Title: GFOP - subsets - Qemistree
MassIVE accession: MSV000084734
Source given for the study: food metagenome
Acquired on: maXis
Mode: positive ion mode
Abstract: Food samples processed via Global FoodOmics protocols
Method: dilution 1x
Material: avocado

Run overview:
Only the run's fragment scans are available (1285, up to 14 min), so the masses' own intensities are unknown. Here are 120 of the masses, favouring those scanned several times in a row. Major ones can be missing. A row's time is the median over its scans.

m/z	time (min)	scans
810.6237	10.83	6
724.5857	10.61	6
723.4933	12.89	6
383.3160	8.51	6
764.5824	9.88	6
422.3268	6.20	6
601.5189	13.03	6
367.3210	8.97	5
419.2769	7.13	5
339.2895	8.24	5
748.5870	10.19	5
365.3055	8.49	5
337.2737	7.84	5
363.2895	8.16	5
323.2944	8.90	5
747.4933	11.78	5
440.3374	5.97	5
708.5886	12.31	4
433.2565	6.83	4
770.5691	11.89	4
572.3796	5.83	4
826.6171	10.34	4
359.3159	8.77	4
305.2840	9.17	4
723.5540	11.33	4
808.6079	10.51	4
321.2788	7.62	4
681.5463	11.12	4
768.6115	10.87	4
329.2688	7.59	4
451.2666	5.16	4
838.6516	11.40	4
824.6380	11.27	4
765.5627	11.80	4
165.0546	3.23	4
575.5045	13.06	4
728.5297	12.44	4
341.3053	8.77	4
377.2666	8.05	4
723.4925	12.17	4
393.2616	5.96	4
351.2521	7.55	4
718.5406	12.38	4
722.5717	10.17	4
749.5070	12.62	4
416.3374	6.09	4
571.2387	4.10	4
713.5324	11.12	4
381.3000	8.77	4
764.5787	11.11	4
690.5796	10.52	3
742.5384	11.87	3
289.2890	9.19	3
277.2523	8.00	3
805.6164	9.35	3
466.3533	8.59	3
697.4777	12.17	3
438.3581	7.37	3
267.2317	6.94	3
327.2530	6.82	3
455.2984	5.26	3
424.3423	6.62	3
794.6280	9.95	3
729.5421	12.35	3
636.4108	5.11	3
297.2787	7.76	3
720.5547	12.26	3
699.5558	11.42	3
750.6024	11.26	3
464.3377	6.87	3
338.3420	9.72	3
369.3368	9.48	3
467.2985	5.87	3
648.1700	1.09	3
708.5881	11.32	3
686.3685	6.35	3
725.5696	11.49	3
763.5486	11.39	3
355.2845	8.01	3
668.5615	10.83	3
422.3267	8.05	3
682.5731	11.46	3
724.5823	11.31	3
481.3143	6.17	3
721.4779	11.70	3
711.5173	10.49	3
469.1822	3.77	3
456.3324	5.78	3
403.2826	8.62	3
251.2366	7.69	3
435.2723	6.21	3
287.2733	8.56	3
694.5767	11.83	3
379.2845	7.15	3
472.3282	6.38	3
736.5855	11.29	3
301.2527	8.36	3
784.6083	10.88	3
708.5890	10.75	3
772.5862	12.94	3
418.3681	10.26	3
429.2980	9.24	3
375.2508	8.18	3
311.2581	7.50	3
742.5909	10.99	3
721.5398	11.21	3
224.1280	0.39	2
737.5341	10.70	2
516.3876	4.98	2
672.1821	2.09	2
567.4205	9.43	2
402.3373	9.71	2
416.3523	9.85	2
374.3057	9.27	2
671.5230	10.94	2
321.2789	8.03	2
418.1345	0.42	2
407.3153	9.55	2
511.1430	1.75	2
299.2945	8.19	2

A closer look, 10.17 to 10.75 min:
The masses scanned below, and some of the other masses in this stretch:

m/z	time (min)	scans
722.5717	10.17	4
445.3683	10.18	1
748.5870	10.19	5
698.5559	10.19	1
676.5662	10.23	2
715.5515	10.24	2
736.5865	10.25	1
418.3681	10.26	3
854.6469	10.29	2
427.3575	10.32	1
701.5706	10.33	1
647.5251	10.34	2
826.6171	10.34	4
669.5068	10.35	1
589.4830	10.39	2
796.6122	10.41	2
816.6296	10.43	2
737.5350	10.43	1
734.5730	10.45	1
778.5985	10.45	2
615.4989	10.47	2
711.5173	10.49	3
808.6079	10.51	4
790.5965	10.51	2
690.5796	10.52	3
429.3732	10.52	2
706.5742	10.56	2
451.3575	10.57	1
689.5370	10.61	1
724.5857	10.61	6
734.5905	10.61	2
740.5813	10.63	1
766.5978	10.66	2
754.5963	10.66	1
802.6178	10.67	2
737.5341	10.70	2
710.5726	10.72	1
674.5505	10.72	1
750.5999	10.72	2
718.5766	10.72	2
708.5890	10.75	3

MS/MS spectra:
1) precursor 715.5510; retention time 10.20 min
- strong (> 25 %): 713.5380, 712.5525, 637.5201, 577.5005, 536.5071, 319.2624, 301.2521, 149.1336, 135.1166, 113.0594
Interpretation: Unassigned.

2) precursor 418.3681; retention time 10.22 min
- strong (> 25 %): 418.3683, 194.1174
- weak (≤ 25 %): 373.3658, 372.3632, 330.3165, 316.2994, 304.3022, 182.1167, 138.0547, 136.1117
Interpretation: Fragment formulas: 372.3632 C26H46N+, 316.2994 C22H38N+, 194.1174 C11H16NO2+, 138.0547 C7H8NO2+. The ion is C27H48NO2+.

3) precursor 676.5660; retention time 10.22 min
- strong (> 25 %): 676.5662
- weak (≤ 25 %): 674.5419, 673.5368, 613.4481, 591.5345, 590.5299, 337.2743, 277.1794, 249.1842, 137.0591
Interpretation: Candidate ion formulas, none certain: C37H78N3O5S+ 0.31.

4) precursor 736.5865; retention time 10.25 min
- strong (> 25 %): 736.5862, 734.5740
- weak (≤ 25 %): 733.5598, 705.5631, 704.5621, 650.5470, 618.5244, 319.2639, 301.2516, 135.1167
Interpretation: Losses from the precursor: CH4O to 704.5621.

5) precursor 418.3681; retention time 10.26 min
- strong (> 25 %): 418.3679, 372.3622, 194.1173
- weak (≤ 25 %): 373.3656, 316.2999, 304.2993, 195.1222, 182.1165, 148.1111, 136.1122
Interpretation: Fragment formulas: 372.3622 C26H46N+, 316.2999 C22H38N+, 304.2993 C21H38N+, 194.1173 C11H16NO2+. The ion is C27H48NO2+.

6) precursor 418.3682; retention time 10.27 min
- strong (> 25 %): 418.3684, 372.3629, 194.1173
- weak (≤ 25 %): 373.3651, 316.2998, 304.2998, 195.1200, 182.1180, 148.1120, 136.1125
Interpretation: Fragments: 372.3629 C26H46N+, 316.2998 C22H38N+, 304.2998 C21H38N+, 194.1173 C11H16NO2+, 182.1180 C10H16NO2+, 136.1125 C9H14N+. The ion is C27H48NO2+.

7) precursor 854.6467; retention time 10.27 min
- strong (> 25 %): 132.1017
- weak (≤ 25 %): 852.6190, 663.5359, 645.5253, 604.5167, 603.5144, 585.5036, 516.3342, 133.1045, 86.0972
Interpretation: Low-mass fragments fit 132.1017 C6H14NO2+, 86.0972 C5H12N+.

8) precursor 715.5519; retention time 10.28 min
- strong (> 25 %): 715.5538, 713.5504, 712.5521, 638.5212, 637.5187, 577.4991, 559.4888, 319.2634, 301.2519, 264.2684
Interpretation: Unassigned.

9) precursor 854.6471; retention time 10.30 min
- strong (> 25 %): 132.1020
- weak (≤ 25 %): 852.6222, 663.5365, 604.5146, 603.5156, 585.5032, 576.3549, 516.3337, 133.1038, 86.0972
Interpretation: Low-mass fragments fit 132.1020 C6H14NO2+, 86.0972 C5H12N+.

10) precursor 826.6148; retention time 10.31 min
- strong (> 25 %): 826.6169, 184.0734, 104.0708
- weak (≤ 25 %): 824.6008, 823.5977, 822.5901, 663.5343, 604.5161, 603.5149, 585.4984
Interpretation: Low-mass fragments fit 104.0708 C4H10NO2+.

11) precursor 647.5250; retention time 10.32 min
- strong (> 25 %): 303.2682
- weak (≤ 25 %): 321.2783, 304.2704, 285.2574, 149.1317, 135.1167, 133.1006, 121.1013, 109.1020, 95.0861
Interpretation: Tentative composition C40H71O6+. A better scan would help confirm this.

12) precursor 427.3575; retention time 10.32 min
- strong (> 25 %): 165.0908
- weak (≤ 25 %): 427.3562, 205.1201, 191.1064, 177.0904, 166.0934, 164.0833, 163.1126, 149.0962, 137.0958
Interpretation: The ion is C29H47O2+. Class: Prenol lipids.
Ranked candidates for C29H46O2 [M+H]+: CC(C)=CCCC(C)=CCCC(C)CCCC1(C)CCc2c(C)c(O)c(C)c(C)c2O1: 48%; not listed: 52%

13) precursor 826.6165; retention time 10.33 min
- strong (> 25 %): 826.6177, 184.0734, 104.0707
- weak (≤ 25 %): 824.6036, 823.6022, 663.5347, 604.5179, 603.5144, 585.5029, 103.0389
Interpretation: Low-mass fragments fit 104.0707 C4H10NO2+, 103.0389 C4H7O3+.

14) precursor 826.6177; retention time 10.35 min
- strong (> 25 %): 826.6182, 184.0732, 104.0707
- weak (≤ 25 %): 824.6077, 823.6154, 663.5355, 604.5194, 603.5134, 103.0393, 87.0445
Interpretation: Low-mass fragments fit 104.0707 C4H10NO2+, 103.0393 C4H7O3+, 87.0445 C4H7O2+.

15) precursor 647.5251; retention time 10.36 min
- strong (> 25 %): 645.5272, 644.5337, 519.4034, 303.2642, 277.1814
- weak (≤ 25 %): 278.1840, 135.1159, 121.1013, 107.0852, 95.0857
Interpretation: Assigned product ions: 519.4034 C32H55O5+, 107.0852 C8H11+, 95.0857 C7H11+. Tentative composition C40H71O6+.

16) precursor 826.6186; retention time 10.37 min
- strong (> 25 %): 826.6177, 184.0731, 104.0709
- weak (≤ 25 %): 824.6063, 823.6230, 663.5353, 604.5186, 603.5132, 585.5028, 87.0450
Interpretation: Low-mass fragments fit 104.0709 C4H10NO2+.

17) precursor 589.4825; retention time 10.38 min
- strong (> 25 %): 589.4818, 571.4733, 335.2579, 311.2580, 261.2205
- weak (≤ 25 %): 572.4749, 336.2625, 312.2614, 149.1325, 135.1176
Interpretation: Fragment formulas: 571.4733 C37H63O4+, 335.2579 C21H35O3+, 311.2580 C19H35O3+, 149.1325 C11H17+. C37H65O5+; most likely C37H64O5 as [M+H]+. No structure assigned. Class: Glycerolipids.

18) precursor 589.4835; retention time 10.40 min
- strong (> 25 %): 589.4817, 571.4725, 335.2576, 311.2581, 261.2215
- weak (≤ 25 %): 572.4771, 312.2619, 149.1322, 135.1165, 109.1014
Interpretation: Assigned product ions: 335.2576 C21H35O3+, 311.2581 C19H35O3+. The ion is C37H65O5+. Class: Glycerolipids.

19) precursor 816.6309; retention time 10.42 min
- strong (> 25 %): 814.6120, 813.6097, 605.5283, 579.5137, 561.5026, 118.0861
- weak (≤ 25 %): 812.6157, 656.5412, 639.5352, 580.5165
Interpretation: Low-mass fragments fit 118.0861 C5H12NO2+.

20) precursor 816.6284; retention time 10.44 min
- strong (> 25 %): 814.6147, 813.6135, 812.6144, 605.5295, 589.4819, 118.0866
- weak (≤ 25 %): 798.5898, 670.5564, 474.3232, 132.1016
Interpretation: Low-mass fragments fit 118.0866 C5H12NO2+.

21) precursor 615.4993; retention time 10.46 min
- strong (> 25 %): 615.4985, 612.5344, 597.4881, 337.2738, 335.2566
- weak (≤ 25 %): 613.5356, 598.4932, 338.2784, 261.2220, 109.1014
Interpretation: Assigned ions: 597.4881 C39H65O4+, 337.2738 C21H37O3+, 261.2220 C18H29O+, 109.1014 C8H13+. Tentative composition C39H67O5+.

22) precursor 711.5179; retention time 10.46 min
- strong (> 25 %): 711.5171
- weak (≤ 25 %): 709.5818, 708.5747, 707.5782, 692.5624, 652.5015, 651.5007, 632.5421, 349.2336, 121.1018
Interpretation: No confident match or formula.

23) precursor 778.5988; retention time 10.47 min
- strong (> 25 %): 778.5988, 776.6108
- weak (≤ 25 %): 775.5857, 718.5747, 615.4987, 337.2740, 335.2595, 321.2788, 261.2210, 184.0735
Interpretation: No confident match or formula.

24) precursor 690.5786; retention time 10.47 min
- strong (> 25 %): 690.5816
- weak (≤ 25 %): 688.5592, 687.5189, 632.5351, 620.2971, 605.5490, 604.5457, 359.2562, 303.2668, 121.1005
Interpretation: No confident match or formula.

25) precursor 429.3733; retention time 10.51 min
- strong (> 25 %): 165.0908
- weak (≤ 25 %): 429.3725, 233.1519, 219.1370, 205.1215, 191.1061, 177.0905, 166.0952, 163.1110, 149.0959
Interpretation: The ion is C29H49O2+. Class: Prenol lipids. A better scan would help confirm this.
Ranked candidates for C29H48O2 [M+H]+: Cc1c(C)c2c(c(C)c1O)CCC(C)(C=CCC(C)CCCC(C)CCCC(C)C)O2: 23%; not listed: 77%

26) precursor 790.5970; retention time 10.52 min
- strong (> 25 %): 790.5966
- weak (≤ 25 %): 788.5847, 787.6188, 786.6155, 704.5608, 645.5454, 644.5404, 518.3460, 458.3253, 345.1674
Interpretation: Losses from the precursor: C6H10O4 to 644.5404.

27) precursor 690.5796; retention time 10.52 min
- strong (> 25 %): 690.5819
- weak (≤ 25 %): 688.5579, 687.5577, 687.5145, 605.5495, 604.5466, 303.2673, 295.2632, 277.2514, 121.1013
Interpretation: No annotation.

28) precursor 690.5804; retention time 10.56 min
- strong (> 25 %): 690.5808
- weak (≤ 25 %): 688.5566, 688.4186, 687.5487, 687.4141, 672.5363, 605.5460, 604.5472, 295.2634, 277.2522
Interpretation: No annotation.

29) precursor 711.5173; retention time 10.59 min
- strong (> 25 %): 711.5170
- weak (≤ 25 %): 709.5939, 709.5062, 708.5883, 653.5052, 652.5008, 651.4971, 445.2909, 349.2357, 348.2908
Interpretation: Losses from the precursor: C2H4O2 to 651.4971. Tentative composition C42H72NaO7+.

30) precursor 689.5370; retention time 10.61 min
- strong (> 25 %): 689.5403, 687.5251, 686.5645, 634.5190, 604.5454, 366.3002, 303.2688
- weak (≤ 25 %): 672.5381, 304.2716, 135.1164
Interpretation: Not annotated.

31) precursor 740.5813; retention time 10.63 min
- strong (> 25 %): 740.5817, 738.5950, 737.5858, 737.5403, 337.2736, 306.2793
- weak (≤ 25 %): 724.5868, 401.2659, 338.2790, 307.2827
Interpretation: Assigned product ions: 337.2736 C21H37O3+, 306.2793 C20H36NO+. Tentative composition C46H78NO6+.

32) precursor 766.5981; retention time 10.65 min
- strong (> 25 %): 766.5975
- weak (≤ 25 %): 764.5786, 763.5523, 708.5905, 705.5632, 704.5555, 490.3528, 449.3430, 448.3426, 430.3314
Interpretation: No annotation.

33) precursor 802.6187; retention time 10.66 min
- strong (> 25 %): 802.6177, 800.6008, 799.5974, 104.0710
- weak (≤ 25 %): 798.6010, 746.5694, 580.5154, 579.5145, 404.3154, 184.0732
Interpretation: Low-mass fragments fit 104.0710 C4H10NO2+.

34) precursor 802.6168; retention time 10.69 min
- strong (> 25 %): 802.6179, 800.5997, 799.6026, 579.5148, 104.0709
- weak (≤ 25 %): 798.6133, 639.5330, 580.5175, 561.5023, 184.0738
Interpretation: Low-mass fragments fit 104.0709 C4H10NO2+.

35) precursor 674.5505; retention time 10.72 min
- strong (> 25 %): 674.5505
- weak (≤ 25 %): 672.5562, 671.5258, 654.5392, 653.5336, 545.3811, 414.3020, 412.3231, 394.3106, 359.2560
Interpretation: No confident match or formula.

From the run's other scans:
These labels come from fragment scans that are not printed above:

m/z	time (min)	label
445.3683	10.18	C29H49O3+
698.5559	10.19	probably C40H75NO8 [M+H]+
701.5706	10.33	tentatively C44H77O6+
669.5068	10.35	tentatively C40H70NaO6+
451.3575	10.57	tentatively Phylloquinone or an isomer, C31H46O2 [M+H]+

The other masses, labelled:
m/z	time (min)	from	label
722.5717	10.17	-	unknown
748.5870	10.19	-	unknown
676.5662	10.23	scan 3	unknown
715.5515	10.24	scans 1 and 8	unknown
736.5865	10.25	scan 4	unknown
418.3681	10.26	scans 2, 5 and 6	C27H48NO2+
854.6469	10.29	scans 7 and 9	unknown
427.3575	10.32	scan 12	C29H47O2+
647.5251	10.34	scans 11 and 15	tentatively C40H71O6+
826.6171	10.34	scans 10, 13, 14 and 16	unknown
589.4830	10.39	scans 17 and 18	probably C37H64O5 [M+H]+
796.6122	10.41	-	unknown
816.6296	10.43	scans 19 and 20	unknown
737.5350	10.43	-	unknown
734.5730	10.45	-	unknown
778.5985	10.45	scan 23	unknown
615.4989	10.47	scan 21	tentatively C39H67O5+
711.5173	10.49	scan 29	tentatively C42H72NaO7+
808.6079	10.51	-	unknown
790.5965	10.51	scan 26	unknown
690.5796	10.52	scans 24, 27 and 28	unknown
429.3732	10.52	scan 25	probably C29H49O2+
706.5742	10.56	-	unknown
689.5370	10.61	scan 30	unknown
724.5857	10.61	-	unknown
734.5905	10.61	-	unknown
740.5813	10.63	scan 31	tentatively C46H78NO6+
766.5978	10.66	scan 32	unknown
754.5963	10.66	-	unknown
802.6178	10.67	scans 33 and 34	unknown
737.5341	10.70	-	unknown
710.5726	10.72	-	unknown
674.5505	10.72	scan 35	unknown
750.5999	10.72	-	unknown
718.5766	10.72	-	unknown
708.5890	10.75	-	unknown